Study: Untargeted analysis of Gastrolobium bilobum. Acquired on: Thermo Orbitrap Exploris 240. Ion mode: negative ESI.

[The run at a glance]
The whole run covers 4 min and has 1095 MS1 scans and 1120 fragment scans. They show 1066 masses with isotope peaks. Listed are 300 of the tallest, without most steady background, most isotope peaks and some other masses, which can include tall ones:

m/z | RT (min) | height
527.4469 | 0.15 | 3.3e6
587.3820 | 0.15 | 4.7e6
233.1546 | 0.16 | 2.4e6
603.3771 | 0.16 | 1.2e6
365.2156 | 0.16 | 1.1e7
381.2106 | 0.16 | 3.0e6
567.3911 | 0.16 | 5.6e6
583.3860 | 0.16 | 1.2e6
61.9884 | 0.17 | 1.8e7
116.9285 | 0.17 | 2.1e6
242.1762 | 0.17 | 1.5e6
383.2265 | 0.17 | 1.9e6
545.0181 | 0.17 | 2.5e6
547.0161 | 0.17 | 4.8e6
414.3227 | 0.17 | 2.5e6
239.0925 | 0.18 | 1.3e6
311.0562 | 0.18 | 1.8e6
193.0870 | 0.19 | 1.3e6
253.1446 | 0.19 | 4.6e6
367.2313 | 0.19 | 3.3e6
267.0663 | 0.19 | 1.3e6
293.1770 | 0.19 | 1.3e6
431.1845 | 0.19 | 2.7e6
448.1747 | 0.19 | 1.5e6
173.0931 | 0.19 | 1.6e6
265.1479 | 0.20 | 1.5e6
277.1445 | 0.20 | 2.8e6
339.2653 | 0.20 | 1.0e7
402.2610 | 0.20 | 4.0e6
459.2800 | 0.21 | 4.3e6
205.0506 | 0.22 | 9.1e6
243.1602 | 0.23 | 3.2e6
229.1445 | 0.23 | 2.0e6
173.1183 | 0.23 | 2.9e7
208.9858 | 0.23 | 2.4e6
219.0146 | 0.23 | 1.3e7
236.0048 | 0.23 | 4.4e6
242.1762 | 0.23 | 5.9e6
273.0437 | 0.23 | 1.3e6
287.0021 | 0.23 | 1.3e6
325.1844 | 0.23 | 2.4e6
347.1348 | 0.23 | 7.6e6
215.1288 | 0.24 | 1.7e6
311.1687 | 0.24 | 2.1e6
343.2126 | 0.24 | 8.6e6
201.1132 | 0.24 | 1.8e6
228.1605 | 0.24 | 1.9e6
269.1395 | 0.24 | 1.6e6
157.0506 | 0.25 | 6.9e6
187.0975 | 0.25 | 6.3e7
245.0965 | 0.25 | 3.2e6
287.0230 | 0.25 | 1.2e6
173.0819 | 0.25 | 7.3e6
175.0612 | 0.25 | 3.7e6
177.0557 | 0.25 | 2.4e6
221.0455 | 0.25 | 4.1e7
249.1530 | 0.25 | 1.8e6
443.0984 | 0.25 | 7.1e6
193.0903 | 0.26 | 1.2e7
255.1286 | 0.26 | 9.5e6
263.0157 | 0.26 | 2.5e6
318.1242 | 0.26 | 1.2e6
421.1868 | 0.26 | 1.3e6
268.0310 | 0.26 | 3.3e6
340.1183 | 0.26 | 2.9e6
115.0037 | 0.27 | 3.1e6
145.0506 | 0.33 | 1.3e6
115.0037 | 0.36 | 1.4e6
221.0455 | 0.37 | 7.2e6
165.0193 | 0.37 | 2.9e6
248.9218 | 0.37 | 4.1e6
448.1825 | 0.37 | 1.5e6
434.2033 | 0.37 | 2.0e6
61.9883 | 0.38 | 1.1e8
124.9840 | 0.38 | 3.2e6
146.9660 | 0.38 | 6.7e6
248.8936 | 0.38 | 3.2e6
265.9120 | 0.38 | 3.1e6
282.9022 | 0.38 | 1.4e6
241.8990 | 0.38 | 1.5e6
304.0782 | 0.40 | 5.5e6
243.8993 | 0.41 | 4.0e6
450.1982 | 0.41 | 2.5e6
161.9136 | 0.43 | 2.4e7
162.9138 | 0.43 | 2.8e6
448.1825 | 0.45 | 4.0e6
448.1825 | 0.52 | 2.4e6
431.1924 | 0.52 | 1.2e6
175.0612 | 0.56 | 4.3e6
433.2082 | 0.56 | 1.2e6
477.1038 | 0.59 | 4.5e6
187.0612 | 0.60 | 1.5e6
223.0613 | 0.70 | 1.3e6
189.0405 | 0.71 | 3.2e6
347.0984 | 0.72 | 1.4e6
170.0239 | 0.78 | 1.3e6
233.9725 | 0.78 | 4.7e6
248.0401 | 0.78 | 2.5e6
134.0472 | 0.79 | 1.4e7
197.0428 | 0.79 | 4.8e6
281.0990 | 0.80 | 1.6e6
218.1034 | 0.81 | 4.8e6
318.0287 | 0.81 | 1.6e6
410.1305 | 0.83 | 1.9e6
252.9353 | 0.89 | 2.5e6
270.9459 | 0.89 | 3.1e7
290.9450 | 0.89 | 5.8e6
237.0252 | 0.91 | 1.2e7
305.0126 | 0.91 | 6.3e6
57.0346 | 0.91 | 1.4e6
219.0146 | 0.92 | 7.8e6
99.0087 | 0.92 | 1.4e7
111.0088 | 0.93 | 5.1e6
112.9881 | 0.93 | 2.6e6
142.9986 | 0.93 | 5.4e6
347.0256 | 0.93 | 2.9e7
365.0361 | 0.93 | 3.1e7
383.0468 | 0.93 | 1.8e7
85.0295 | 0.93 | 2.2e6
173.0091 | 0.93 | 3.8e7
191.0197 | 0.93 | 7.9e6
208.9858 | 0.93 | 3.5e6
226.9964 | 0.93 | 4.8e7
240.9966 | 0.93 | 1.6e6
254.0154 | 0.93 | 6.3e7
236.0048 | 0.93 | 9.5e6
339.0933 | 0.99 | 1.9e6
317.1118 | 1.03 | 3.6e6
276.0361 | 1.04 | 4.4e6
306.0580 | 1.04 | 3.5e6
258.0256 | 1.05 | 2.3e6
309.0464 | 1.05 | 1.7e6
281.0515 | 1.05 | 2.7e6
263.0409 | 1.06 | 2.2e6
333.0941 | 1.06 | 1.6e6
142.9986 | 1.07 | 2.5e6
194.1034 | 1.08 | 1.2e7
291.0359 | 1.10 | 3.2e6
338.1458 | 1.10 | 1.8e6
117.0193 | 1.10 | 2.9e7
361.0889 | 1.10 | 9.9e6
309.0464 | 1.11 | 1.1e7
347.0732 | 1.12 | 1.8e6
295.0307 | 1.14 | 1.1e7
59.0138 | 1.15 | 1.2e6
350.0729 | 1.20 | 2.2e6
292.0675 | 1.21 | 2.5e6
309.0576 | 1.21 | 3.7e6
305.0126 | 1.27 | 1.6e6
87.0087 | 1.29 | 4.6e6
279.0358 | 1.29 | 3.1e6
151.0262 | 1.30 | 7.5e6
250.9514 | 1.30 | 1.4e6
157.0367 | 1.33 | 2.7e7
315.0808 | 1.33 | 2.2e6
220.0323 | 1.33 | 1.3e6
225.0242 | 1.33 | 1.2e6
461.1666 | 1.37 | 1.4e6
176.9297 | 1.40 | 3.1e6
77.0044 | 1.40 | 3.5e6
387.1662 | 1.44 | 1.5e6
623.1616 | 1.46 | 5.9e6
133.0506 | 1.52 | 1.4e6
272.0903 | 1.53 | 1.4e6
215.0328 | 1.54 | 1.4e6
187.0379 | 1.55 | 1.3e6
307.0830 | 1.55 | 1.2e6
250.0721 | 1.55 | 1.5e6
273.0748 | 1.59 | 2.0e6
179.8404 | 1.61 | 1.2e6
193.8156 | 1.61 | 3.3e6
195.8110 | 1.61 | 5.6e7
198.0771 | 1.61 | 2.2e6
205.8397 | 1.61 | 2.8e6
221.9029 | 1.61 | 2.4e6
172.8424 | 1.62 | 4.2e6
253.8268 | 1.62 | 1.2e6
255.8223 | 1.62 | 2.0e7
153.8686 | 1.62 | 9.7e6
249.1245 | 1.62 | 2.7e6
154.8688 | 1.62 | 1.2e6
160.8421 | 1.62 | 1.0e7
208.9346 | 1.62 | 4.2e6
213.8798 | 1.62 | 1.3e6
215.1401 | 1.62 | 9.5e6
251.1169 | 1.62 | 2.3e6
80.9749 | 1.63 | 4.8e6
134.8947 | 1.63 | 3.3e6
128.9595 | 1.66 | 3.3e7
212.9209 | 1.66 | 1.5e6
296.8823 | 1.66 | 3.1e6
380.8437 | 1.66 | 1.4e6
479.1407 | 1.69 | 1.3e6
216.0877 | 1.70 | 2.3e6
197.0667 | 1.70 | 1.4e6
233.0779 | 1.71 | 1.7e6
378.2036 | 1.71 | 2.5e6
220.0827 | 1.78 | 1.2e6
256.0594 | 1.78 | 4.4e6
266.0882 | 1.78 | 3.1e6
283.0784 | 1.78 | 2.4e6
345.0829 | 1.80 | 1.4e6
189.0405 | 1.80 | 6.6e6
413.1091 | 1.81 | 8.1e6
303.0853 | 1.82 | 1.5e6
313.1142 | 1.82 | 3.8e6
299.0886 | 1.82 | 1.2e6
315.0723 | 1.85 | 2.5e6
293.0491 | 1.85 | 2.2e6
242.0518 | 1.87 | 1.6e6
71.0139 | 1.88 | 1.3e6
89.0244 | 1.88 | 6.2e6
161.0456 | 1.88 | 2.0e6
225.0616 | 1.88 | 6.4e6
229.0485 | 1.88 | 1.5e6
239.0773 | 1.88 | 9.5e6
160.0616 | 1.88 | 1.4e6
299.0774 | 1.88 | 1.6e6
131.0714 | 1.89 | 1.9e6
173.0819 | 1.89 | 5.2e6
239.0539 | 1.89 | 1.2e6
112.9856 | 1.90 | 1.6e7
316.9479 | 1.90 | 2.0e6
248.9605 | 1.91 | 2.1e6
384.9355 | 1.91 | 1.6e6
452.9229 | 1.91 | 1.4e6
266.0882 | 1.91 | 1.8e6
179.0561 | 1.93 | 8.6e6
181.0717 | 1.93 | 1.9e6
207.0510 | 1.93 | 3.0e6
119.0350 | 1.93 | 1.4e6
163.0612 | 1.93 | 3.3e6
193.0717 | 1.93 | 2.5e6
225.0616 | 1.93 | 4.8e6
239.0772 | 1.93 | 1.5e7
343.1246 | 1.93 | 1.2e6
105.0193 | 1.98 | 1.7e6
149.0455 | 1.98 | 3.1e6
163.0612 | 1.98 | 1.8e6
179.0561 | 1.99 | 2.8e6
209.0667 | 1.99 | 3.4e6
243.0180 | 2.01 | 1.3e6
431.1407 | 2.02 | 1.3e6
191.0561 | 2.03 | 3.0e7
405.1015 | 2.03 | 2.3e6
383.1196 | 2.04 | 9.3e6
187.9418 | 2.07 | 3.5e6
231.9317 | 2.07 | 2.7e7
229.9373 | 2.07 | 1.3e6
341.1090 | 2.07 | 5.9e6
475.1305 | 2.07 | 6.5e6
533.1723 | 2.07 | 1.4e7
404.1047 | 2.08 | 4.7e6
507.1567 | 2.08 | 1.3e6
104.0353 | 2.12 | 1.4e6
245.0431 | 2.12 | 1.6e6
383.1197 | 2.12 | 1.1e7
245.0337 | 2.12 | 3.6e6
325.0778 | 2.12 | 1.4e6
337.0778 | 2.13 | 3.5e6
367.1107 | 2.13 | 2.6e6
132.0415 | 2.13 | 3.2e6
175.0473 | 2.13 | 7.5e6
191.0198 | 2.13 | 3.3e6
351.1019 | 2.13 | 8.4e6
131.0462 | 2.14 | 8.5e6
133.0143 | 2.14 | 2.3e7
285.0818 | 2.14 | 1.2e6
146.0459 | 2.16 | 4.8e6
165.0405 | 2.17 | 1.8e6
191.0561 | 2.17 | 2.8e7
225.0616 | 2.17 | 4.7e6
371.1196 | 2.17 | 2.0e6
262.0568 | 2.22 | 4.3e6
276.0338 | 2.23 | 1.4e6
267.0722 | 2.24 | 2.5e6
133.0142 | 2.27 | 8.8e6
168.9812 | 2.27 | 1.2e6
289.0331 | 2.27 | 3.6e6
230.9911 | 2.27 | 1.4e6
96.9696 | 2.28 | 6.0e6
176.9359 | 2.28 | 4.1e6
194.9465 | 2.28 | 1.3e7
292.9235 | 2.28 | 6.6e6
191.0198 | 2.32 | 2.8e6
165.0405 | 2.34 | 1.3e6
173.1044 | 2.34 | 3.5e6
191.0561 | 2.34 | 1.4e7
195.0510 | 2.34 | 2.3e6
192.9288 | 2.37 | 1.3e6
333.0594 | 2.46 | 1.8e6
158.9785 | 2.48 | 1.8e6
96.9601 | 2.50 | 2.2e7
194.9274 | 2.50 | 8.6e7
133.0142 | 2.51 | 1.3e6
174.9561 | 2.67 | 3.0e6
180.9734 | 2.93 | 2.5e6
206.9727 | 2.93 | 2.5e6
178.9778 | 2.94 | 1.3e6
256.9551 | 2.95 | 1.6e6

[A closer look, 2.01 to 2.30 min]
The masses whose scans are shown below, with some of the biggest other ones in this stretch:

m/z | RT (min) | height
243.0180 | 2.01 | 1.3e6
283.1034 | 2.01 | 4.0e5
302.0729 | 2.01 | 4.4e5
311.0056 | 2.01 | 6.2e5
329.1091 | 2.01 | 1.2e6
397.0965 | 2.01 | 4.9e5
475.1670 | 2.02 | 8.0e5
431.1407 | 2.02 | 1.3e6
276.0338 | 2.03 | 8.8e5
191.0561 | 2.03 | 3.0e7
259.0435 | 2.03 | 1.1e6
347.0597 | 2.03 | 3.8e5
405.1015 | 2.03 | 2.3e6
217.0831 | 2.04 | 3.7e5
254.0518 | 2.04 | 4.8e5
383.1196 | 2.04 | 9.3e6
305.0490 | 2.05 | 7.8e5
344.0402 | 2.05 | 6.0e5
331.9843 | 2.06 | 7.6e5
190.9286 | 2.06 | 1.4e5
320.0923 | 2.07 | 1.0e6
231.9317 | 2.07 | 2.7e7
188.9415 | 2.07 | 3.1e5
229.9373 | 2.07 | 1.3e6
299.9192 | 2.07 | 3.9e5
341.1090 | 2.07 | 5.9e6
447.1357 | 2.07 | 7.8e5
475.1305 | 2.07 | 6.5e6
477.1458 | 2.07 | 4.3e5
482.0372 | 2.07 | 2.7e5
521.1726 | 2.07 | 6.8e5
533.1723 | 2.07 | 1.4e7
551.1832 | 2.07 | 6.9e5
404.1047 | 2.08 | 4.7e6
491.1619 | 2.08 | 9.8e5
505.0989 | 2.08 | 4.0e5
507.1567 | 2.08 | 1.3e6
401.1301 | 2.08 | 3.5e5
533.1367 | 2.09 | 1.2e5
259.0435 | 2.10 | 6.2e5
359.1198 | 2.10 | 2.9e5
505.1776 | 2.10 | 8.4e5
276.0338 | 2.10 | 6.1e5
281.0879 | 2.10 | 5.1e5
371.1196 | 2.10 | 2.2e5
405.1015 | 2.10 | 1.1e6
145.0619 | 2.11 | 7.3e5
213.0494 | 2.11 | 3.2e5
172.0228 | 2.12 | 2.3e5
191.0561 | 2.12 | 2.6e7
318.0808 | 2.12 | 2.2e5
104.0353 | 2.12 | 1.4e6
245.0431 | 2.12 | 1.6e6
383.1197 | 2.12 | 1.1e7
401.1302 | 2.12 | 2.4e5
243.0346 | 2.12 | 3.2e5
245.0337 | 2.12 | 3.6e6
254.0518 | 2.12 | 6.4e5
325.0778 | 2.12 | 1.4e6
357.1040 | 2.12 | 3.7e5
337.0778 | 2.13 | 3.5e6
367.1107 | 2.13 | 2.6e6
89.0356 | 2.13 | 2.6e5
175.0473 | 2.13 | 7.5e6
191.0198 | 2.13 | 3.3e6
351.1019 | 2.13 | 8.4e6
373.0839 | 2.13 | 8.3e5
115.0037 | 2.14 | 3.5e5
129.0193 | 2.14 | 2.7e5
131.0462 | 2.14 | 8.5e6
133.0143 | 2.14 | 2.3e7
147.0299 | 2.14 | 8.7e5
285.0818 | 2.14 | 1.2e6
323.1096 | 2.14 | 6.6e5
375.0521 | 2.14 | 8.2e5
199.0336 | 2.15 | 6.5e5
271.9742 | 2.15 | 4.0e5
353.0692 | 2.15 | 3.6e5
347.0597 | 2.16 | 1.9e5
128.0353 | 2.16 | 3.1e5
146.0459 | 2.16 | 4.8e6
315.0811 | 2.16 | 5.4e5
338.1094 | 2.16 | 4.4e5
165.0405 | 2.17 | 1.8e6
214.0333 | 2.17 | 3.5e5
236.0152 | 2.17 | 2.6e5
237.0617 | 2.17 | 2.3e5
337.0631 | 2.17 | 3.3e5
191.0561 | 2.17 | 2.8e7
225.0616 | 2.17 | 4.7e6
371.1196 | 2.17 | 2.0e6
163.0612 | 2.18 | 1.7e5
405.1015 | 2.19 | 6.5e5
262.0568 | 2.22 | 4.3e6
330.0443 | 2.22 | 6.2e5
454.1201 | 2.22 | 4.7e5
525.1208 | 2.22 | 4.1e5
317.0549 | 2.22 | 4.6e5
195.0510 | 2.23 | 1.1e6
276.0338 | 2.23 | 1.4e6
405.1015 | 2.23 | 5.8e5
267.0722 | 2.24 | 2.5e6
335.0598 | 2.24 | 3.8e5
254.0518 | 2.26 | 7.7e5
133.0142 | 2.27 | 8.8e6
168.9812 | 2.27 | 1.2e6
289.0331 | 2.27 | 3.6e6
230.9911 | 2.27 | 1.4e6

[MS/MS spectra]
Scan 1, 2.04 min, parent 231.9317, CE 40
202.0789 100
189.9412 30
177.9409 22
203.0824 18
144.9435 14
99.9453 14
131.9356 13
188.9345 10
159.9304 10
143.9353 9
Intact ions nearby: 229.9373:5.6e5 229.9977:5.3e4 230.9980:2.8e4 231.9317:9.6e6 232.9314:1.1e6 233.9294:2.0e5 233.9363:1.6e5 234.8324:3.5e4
Likely inorganic or metal-containing ion.

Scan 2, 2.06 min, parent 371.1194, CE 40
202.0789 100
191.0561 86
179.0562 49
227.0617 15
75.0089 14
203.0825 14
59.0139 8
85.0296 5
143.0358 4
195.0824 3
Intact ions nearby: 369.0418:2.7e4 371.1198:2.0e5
Best ion formula, uncertain: C13H23O12-.
Annotated peaks:
m/z 59.0139 C2H3O2-
m/z 75.0089 C2H3O3-
m/z 85.0296 C4H5O2-
m/z 179.0562 C6H11O6-
m/z 191.0561 C7H11O6-

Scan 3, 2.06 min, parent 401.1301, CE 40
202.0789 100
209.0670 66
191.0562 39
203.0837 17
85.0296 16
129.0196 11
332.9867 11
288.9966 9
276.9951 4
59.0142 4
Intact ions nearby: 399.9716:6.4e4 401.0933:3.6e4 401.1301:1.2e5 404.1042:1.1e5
Ion formula C14H25O13-; adduct and structure open. This ion alone may not settle the call.
Annotated peaks:
m/z 85.0296 C4H5O2-
m/z 129.0196 C5H5O4-
m/z 191.0562 C7H11O6-
m/z 209.0670 C7H13O7-

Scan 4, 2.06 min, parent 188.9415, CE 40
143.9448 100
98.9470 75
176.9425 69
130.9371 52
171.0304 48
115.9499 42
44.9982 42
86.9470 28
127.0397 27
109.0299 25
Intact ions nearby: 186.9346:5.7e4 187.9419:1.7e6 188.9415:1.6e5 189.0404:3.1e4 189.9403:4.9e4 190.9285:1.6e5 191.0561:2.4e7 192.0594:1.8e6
Likely inorganic or metal-containing ion.

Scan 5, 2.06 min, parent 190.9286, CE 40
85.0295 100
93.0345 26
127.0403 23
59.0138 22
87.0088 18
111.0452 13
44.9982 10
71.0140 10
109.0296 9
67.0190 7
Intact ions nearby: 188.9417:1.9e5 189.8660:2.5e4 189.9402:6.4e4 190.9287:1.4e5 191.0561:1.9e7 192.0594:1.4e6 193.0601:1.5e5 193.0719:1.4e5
Likely inorganic or metal-containing ion. This scan alone may not settle the call. The spectrum may be mixed.

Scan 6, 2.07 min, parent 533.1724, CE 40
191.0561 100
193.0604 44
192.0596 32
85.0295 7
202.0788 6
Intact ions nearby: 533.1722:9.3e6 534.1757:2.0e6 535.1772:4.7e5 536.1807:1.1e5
Best ion formula, uncertain: C19H33O17-.
Annotated peaks:
m/z 85.0295 C4H5O2-
m/z 191.0561 C7H11O6-

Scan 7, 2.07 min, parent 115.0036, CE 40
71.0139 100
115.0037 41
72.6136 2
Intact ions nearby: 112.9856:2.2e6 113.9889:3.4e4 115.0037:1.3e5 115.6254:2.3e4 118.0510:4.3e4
Ion formula C4H3O4-; adduct and structure open. This scan alone may not settle the call.
Annotated peaks:
m/z 71.0139 C3H3O2- (loss of CO2)
m/z 115.0037 C4H3O4- precursor

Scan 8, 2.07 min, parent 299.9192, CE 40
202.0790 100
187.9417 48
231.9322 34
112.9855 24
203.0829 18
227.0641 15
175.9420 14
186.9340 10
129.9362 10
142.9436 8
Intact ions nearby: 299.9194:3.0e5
Likely inorganic or metal-containing ion.

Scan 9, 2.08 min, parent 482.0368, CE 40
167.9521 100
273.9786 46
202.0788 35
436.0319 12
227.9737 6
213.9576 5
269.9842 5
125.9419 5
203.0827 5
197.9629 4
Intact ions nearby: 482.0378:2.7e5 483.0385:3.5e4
Likely inorganic or metal-containing ion.

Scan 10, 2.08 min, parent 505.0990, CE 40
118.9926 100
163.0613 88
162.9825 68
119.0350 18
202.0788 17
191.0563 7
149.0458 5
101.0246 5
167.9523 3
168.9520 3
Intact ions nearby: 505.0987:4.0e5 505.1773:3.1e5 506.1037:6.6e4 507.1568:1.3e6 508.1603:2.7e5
Low-mass fragments fit 163.0613 C6H11O5-, 119.0350 C4H7O4-. Formula: undetermined. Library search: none.

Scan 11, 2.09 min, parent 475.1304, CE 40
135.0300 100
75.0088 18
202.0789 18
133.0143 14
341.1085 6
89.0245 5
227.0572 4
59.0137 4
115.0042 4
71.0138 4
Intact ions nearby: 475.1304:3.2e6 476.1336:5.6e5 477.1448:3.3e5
Ranked ion formulas (unconfirmed): C16H27O16-, score 0.81; C29H19N2O5-, score 0.13. Under C16H27O16-: peaks explained: 341.1085 C12H21O11-, 135.0300 C4H7O5-, 133.0143 C4H5O5-, 89.0245 C3H5O3-, 75.0088 C2H3O3-. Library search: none.

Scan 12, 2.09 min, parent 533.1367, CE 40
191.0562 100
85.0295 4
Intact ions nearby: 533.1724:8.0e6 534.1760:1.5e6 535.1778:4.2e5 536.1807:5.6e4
Ranked ion formulas (unconfirmed): C18H29O18-, score 0.54; C29H26O8P-, score 0.38. Under C18H29O18-: fragments: 191.0562 C7H11O6-, 85.0295 C4H5O2-. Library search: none. The spectrum may be mixed.

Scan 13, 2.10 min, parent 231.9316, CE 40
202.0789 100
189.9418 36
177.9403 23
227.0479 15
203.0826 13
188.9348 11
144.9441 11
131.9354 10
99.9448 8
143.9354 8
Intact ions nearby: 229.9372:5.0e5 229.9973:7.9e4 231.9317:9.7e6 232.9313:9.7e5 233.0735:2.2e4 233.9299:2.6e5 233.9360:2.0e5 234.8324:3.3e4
Likely inorganic or metal-containing ion.

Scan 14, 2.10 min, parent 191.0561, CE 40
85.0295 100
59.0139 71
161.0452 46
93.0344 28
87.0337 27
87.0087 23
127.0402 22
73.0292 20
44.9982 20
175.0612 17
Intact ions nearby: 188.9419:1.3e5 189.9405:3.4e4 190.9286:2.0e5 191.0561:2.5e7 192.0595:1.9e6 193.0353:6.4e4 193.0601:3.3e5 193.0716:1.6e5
Tentative: Quinic acid (C7H12O6, [M-H]-), O=C(O)C1(O)CC(O)C(O)C(O)C1, or a close isomer. Compound class: Organic oxygen compounds > Organooxygen compounds.
Annotated peaks:
m/z 44.9982 CHO2-
m/z 59.0139 C2H3O2-
m/z 73.0292 C3H5O2-
m/z 85.0295 C4H5O2-
m/z 87.0087 C3H3O3-
m/z 93.0344 C6H5O-
m/z 127.0402 C6H7O3- (loss of CH2O2 + H2O)

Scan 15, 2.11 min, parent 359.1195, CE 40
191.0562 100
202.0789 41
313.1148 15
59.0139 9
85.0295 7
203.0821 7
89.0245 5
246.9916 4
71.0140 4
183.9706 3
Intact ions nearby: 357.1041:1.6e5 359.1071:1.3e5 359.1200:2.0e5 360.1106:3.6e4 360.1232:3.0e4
Best ion formula, uncertain: C12H23O12-.
Annotated peaks:
m/z 59.0139 C2H3O2-
m/z 85.0295 C4H5O2-
m/z 89.0245 C3H5O3-
m/z 191.0562 C7H11O6-
m/z 313.1148 C11H21O10- (loss of CH2O2)

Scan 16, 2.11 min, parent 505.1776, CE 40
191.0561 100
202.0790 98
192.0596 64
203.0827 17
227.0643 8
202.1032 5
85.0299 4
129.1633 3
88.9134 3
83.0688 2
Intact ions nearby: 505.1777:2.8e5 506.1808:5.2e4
Best ion formula, uncertain: C18H33O16-. This scan alone may not settle the call.
Annotated peaks:
m/z 191.0561 C7H11O6-

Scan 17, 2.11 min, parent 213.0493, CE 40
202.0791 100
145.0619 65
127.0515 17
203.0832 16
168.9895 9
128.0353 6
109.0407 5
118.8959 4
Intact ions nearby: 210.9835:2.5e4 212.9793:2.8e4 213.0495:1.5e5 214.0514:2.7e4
Ion formula C6H10N2NaO5-; adduct and structure open. This ion alone may not settle the call. Some main peaks are unassigned, so the spectrum may be mixed.

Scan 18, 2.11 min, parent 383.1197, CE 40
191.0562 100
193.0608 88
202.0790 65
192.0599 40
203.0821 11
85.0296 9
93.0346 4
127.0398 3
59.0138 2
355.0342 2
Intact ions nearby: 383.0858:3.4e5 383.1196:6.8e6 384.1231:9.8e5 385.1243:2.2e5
Elutes with scan 14, and the two masses fit one molecule, C7H12O6, as [M-H]- there and [2M-H]- here. The ion is then C14H23O12-.

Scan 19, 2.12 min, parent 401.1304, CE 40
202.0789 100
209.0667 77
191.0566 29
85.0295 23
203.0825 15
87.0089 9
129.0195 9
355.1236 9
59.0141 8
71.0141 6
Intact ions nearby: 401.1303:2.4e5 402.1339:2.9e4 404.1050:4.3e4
Best ion formula, uncertain: C14H25O13-. This ion alone may not settle the call.
Annotated peaks:
m/z 59.0141 C2H3O2-
m/z 71.0141 C3H3O2-
m/z 85.0295 C4H5O2-
m/z 87.0089 C3H3O3-
m/z 129.0195 C5H5O4-
m/z 191.0566 C7H11O6-
m/z 209.0667 C7H13O7-

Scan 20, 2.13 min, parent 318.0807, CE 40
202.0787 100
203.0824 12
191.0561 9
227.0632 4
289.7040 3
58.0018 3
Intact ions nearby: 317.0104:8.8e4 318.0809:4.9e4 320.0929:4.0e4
Ranked ion formulas (unconfirmed): C16H14ClFN3O-, score 0.36; C19H13ClN3-, score 0.09. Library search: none.

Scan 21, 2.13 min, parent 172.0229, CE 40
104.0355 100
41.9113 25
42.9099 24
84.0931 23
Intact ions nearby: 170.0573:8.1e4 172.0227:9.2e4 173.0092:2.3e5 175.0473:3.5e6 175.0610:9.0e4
Likely SERINE, NC(CO)C(=O)O (C3H7NO3, [M-H+HCOONa]-). This ion alone may not settle the call.
Annotated peaks:
m/z 104.0355 C3H6NO3- (loss of CHNaO2)

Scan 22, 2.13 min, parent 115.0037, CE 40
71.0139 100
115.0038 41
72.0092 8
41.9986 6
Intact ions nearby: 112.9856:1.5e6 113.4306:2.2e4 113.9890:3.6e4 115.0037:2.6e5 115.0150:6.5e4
Ion formula C4H3O4-; adduct and structure open.
Annotated peaks:
m/z 71.0139 C3H3O2- (loss of CO2)
m/z 115.0038 C4H3O4- precursor

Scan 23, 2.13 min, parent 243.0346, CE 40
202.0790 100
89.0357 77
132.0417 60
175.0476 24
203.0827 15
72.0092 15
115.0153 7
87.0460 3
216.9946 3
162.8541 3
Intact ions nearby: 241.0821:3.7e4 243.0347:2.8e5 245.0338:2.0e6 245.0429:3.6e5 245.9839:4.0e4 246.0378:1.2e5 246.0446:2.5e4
Best ion formula, uncertain: C5H8N4NaO6-. This ion alone may not settle the call.
Annotated peaks:
m/z 72.0092 C2H2NO2-
m/z 89.0357 C2H5N2O2-
m/z 115.0153 C3H3N2O3-
m/z 132.0417 C3H6N3O3-
m/z 175.0476 C4H7N4O4- (loss of CHNaO2)

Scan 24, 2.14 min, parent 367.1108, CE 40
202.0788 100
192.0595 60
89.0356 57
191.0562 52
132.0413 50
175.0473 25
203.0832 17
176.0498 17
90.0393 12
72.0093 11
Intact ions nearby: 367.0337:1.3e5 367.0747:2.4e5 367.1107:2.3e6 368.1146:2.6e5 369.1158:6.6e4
Low-mass fragments fit 72.0093 C2H2NO2-. Formula: undetermined. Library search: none.

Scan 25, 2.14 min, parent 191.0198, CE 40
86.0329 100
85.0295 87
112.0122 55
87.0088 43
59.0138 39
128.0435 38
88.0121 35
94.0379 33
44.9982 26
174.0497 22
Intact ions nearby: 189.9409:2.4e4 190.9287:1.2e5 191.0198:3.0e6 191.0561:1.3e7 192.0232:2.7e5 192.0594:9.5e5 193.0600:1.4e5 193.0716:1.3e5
Ion C6H7O7-, likely [M-H]- of C6H8O7; structure open. Some main peaks are unassigned, so the spectrum may be mixed. The spectrum may be mixed.

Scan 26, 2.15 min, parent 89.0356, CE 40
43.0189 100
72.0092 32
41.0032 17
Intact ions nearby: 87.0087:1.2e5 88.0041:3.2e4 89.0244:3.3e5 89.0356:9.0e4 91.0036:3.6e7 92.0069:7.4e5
Appears at about the same time as scan 23, which has this ion among its fragments, so it may be a piece formed before the scan. Going by this scan only: Ion C2H5N2O2-, likely [M-H]- of C2H6N2O2; structure open. The spectrum may be mixed.

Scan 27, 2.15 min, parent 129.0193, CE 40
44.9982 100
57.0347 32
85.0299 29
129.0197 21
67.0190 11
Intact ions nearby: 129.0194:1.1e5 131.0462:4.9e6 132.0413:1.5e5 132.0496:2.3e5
Ion C5H5O4-, likely [M-H]- of C5H6O4; structure open.
Annotated peaks:
m/z 44.9982 CHO2- (loss of C4H4O2)
m/z 57.0347 C3H5O- (loss of C2O3)
m/z 67.0190 C4H3O- (loss of CH2O3)
m/z 85.0299 C4H5O2- (loss of CO2)
m/z 129.0197 C5H5O4- precursor
Ranked candidates for C5H6O4 [M-H]-:
O=C(O)C(O)=CC=CO (in silico) 14%
4-formyloxybut-2-enoic acid, O=COCC=CC(=O)O 9%
O=C1CCC(C(=O)O)O1 4%
5-hydroxy-5-(hydroxymethyl)furan-2-one, O=C1C=CC(O)(CO)O1 3%
other 70%

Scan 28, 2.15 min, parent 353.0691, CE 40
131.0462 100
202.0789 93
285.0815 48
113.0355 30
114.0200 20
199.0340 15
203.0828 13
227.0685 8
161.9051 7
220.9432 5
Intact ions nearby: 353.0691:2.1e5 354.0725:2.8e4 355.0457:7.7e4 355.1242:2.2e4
Low-mass fragments fit 114.0200 C4H4NO3-, 113.0355 C4H5N2O2-. Formula: undetermined. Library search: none.

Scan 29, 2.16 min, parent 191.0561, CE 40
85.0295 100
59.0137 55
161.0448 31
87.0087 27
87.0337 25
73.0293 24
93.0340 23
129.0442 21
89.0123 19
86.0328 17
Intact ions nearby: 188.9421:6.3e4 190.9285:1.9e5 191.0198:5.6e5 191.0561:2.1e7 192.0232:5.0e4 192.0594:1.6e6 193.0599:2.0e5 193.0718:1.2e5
Ion C7H11O6-, likely [M-H]- of C7H12O6; structure open.
Annotated peaks:
m/z 59.0137 C2H3O2-
m/z 73.0293 C3H5O2-
m/z 85.0295 C4H5O2-
m/z 87.0087 C3H3O3-
m/z 93.0340 C6H5O-
m/z 161.0448 C6H9O5- (loss of CH2O)
Ranked candidates for C7H12O6 [M-H]-:
Quinic acid, O=C(O)C1(O)CC(O)C(O)C(O)C1 43%
3,9-dioxabicyclo[3.3.1]nonane-1,6,7,8-tetrol, OC1C2COCC(O)(O2)C(O)C1O 15%
5-(hydroxymethyl)-6,8-dioxabicyclo[3.2.1]octane-2,3,4-triol, OCC12OCC(O1)C(O)C(O)C2O 7%
other 35%

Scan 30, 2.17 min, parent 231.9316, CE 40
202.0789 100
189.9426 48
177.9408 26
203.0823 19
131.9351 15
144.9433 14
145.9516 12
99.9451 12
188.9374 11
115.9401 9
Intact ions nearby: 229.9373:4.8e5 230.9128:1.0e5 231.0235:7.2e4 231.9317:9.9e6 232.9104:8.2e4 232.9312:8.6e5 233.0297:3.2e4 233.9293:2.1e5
Likely inorganic or metal-containing ion.

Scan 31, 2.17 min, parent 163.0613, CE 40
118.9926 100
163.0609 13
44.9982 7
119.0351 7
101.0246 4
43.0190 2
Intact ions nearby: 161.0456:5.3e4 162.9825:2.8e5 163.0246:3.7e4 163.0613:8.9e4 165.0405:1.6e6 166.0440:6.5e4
Ion formula C6H11O5-; adduct and structure open. Some main peaks are unassigned, so the spectrum may be mixed. The spectrum may be mixed.

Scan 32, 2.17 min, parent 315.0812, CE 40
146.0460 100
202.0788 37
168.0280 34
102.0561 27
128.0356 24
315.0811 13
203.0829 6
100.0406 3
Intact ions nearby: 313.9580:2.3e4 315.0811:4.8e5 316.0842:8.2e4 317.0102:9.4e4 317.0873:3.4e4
Low-mass fragments fit 146.0460 C5H8NO4-, 128.0356 C5H6NO3-, 102.0561 C4H8NO2-. Formula: undetermined. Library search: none.

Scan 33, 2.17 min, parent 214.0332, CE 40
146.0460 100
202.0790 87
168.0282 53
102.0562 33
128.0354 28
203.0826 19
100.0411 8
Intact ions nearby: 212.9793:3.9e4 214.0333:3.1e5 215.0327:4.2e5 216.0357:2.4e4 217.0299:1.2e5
Ion formula C6H9NNaO6-; adduct and structure open. Class: Carboxylic acids and derivatives. This ion alone may not settle the call.
Annotated peaks:
m/z 100.0411 C4H6NO2-
m/z 102.0562 C4H8NO2-
m/z 128.0354 C5H6NO3- (loss of CH3NaO3)
m/z 146.0460 C5H8NO4- (loss of CHNaO2)
m/z 168.0282 C5H7NNaO4- (loss of CH2O2)

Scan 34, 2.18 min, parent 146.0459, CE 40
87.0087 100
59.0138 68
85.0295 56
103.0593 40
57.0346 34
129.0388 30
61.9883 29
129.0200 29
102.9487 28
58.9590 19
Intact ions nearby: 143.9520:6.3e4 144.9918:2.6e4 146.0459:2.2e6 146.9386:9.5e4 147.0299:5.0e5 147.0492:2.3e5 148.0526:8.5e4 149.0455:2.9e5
Best ion formula, uncertain: C5H8NO4-.
Annotated peaks:
m/z 57.0346 C3H5O- (loss of C2H3NO3)
m/z 59.0138 C2H3O2- (loss of C3H5NO2)
m/z 85.0295 C4H5O2- (loss of CH3NO2)
m/z 87.0087 C3H3O3- (loss of C2H5NO)
m/z 129.0200 C5H5O4- (loss of NH3)

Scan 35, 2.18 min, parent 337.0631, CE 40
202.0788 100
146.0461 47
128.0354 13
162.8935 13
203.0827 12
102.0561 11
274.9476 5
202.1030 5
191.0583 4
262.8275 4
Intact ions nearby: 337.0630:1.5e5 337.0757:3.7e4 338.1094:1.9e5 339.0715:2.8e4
Low-mass fragments fit 128.0354 C5H6NO3-, 102.0561 C4H8NO2-. Formula: undetermined. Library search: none.

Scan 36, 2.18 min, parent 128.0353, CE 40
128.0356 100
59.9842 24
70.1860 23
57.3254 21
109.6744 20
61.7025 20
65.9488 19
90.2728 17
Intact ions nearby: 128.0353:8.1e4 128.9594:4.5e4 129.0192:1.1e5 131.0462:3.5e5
Appears at about the same time as scan 33, whose fragments include this mass, so it may be a piece formed before the scan. From this scan alone: Best ion formula, uncertain: C5H6NO3-. This ion alone may not settle the call.

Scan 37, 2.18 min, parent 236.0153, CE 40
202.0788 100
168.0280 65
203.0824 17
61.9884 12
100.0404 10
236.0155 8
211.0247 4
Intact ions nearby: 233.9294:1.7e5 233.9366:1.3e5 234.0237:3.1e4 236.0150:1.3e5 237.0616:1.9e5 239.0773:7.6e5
Reads as salt cluster ion (C6H8NO6Na2-).

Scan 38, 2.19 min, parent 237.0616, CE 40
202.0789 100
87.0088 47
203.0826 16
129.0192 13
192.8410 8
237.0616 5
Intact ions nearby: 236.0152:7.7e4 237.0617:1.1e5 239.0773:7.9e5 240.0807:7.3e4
Elutes with scan 29, and together they fit one molecule, C7H12O6, as [M-H]- there and [M+HCOO]- here. That would make the ion C8H13O8-.

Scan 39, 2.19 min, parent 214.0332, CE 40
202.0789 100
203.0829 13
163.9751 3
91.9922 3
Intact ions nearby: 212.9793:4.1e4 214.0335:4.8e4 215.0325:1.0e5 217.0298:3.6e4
Elutes with scan 34, and together they fit one molecule, C5H9NO4, as [M-H]- there and [M-H+HCOONa]- here. So this ion is probably C6H9NNaO6-.

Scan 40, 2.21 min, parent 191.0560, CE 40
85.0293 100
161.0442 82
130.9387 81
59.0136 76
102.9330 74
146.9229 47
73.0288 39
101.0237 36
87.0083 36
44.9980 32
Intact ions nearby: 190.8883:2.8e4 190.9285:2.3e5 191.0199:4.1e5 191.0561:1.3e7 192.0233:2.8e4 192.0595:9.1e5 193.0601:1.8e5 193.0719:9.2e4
Ion C7H11O6-, likely [M-H]- of C7H12O6; structure open.
Annotated peaks:
m/z 44.9980 CHO2-
m/z 59.0136 C2H3O2-
m/z 73.0288 C3H5O2-
m/z 85.0293 C4H5O2-
m/z 87.0083 C3H3O3-
m/z 101.0237 C4H5O3- (loss of C3H6O3)

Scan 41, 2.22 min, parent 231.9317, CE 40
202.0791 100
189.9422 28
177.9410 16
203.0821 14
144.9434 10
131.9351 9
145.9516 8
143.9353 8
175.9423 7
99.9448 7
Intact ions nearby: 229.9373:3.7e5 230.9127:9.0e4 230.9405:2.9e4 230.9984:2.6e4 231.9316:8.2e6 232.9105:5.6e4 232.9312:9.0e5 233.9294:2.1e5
Likely inorganic or metal-containing ion.

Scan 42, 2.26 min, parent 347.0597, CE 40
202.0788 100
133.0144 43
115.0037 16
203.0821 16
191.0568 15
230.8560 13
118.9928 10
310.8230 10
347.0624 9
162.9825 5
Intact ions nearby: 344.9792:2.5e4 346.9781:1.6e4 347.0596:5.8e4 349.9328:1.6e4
Ion formula C11H16NaO11-; adduct and structure open. This ion alone may not settle the call. Some main peaks are unassigned, so the spectrum may be mixed.

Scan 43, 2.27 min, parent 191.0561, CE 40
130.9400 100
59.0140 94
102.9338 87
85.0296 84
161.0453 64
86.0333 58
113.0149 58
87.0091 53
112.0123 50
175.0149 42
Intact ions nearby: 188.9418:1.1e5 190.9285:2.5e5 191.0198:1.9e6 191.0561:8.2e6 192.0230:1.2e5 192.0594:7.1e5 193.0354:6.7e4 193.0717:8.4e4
Ion formula C7H11O6-; adduct and structure open. Some main peaks are unassigned, so the spectrum may be mixed.

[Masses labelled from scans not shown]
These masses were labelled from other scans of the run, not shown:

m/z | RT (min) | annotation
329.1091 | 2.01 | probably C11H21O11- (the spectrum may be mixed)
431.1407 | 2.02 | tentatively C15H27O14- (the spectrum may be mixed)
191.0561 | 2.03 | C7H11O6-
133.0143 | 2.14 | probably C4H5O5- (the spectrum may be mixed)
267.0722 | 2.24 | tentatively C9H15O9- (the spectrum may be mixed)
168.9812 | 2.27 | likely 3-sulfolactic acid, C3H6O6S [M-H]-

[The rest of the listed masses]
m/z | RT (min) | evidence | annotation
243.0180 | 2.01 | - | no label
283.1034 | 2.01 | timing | probably [M-H]- of the molecule that gives 329.1091 (C10H20O9)
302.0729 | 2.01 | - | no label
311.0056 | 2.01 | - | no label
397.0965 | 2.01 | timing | probably [M+HCOO+HCOONa]- of the molecule that gives 329.1091 (C10H20O9)
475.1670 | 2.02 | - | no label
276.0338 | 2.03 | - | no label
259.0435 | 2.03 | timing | probably [M-H+HCOONa]- of the molecule that gives 191.0561 (C7H12O6)
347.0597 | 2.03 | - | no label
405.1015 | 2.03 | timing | probably [2M+Na-2H]- of the molecule that gives 191.0561 (C7H12O6)
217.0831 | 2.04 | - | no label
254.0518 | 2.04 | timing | probably [M+NO3]- of the molecule that gives 191.0561 (C7H12O6)
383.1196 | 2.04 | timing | probably [2M-H]- of the molecule that gives 191.0561 (C7H12O6)
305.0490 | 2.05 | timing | probably [M+CF3COO]- of the molecule that gives 191.0561 (C7H12O6)
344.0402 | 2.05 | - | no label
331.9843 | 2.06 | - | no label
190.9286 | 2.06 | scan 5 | probably an inorganic or metal-containing ion
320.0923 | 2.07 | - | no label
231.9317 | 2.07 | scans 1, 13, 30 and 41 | probably an inorganic or metal-containing ion
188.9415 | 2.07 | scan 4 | probably an inorganic or metal-containing ion
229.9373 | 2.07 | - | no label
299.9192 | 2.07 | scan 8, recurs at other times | probably an inorganic or metal-containing ion (perhaps background, or a peak's tail)
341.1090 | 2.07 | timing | probably [M-H]- of the molecule that gives 401.1301 (C12H22O11)
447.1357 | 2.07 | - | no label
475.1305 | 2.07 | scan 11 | no label
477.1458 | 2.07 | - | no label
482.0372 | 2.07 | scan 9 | probably an inorganic or metal-containing ion
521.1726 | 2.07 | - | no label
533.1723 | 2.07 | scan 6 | tentatively C19H33O17-
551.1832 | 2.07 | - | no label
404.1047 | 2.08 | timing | probably [M+NO3]- of the molecule that gives 401.1301 (C12H22O11)
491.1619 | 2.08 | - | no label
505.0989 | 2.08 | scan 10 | no label
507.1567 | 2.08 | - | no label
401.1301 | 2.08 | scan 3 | probably C14H25O13-, which with 341.1090 and 404.1047 fits [M+CH3COO]- of C12H22O11
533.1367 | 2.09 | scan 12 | no label
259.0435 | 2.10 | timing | probably [M-H+HCOONa]- of the molecule that gives 191.0561 (tentatively Quinic acid or an isomer)
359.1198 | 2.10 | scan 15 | tentatively C12H23O12-
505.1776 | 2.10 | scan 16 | tentatively C18H33O16-
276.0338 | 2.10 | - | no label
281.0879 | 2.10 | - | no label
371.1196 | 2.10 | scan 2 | tentatively C13H23O12-
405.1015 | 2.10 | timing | probably [2M+Na-2H]- of the molecule that gives 191.0561 (tentatively Quinic acid or an isomer)
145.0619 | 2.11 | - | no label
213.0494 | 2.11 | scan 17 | probably C6H10N2NaO5- (the spectrum may be mixed)
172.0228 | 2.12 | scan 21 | likely SERINE, C3H7NO3 [M-H+HCOONa]-
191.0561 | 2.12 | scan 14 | tentatively Quinic acid or an isomer, C7H12O6 [M-H]-
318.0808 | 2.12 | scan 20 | no label
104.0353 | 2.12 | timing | probably [M-H]- of the molecule that gives 172.0228 (likely SERINE)
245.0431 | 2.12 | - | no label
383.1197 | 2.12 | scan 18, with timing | probably [2M-H]- of the molecule that gives 191.0561 (tentatively Quinic acid or an isomer)
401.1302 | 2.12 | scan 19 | tentatively C14H25O13-
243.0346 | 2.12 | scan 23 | tentatively C5H8N4NaO6-
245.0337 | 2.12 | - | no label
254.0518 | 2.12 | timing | probably [M+NO3]- of the molecule that gives 191.0561 (tentatively Quinic acid or an isomer)
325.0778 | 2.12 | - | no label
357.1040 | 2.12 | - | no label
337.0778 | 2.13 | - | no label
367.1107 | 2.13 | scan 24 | no label
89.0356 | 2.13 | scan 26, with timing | C2H5N2O2-, probably an in-source fragment of the molecule that gives 243.0346 (tentatively C5H8N4NaO6-)
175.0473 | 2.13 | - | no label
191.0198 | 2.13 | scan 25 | probably C6H8O7 [M-H]- (the spectrum may be mixed)
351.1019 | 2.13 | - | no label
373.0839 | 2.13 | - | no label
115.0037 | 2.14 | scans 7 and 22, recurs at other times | probably C4H3O4- (perhaps background, or a peak's tail)
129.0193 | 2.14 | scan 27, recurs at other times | probably C5H6O4 [M-H]- (perhaps background, or a peak's tail)
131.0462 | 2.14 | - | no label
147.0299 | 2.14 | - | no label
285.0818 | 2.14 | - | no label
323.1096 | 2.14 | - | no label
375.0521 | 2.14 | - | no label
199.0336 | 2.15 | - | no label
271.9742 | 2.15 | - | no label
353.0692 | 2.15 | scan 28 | no label
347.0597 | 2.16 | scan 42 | probably C11H16NaO11- (the spectrum may be mixed)
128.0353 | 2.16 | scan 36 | tentatively C5H6NO3-
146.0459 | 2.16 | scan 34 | tentatively C5H8NO4-, which with 214.0333 and 315.0811 fits [M-H]- of C5H9NO4
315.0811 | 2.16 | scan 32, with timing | probably [2M+Na-2H]- of the molecule that gives 146.0459 (tentatively C5H9NO4)
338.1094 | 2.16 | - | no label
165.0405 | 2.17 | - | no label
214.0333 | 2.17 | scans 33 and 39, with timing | probably [M-H+HCOONa]- of the molecule that gives 146.0459 (tentatively C5H9NO4)
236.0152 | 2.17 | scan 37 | probably a salt cluster ion
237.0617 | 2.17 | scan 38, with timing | probably [M+HCOO]- of the molecule that gives 191.0561 (C7H12O6)
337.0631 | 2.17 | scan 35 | no label
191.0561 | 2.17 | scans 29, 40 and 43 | probably C7H12O6 [M-H]-
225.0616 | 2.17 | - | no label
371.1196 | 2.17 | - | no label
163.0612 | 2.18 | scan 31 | probably C6H11O5- (the spectrum may be mixed)
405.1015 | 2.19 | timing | probably [2M+Na-2H]- of the molecule that gives 191.0561 (C7H12O6)
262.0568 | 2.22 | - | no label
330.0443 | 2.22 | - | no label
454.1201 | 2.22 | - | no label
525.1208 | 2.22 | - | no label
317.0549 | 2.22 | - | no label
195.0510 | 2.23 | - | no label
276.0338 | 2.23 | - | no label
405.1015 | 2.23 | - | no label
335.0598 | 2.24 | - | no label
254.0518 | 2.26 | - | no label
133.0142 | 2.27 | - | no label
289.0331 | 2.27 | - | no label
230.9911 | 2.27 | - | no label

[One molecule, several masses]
- At 2.01 min, 3 masses probably come from one molecule, C10H20O9: 329.1091 [M+HCOO]-, 283.1034 [M-H]- and 397.0965 [M+HCOO+HCOONa]-.
- At 2.03 min, 6 masses probably come from one molecule, C7H12O6: 191.0561 [M-H]-, 254.0518 [M+NO3]-, 259.0435 [M-H+HCOONa]-, 305.0490 [M+CF3COO]-, 383.1196 [2M-H]- and 405.1015 [2M+Na-2H]-.
- At 2.08 min, 3 masses probably come from one molecule, C12H22O11: 401.1301 [M+CH3COO]-, 341.1090 [M-H]- and 404.1047 [M+NO3]-.
- At 2.12 min, 2 masses probably come from one molecule, likely SERINE (C3H7NO3): 172.0228 [M-H+HCOONa]- and 104.0353 [M-H]-.
- At 2.12 min, 5 masses probably come from one molecule, tentatively Quinic acid or an isomer (C7H12O6): 191.0561 [M-H]-, 254.0518 [M+NO3]-, 259.0435 [M-H+HCOONa]-, 383.1197 [2M-H]- and 405.1015 [2M+Na-2H]-.
- At 2.16 min, 3 masses probably come from one molecule, C5H9NO4: 146.0459 [M-H]-, 214.0333 [M-H+HCOONa]- and 315.0811 [2M+Na-2H]-.
- At 2.17 min, 3 masses probably come from one molecule, C7H12O6: 191.0561 [M-H]-, 237.0617 [M+HCOO]- and 405.1015 [2M+Na-2H]-.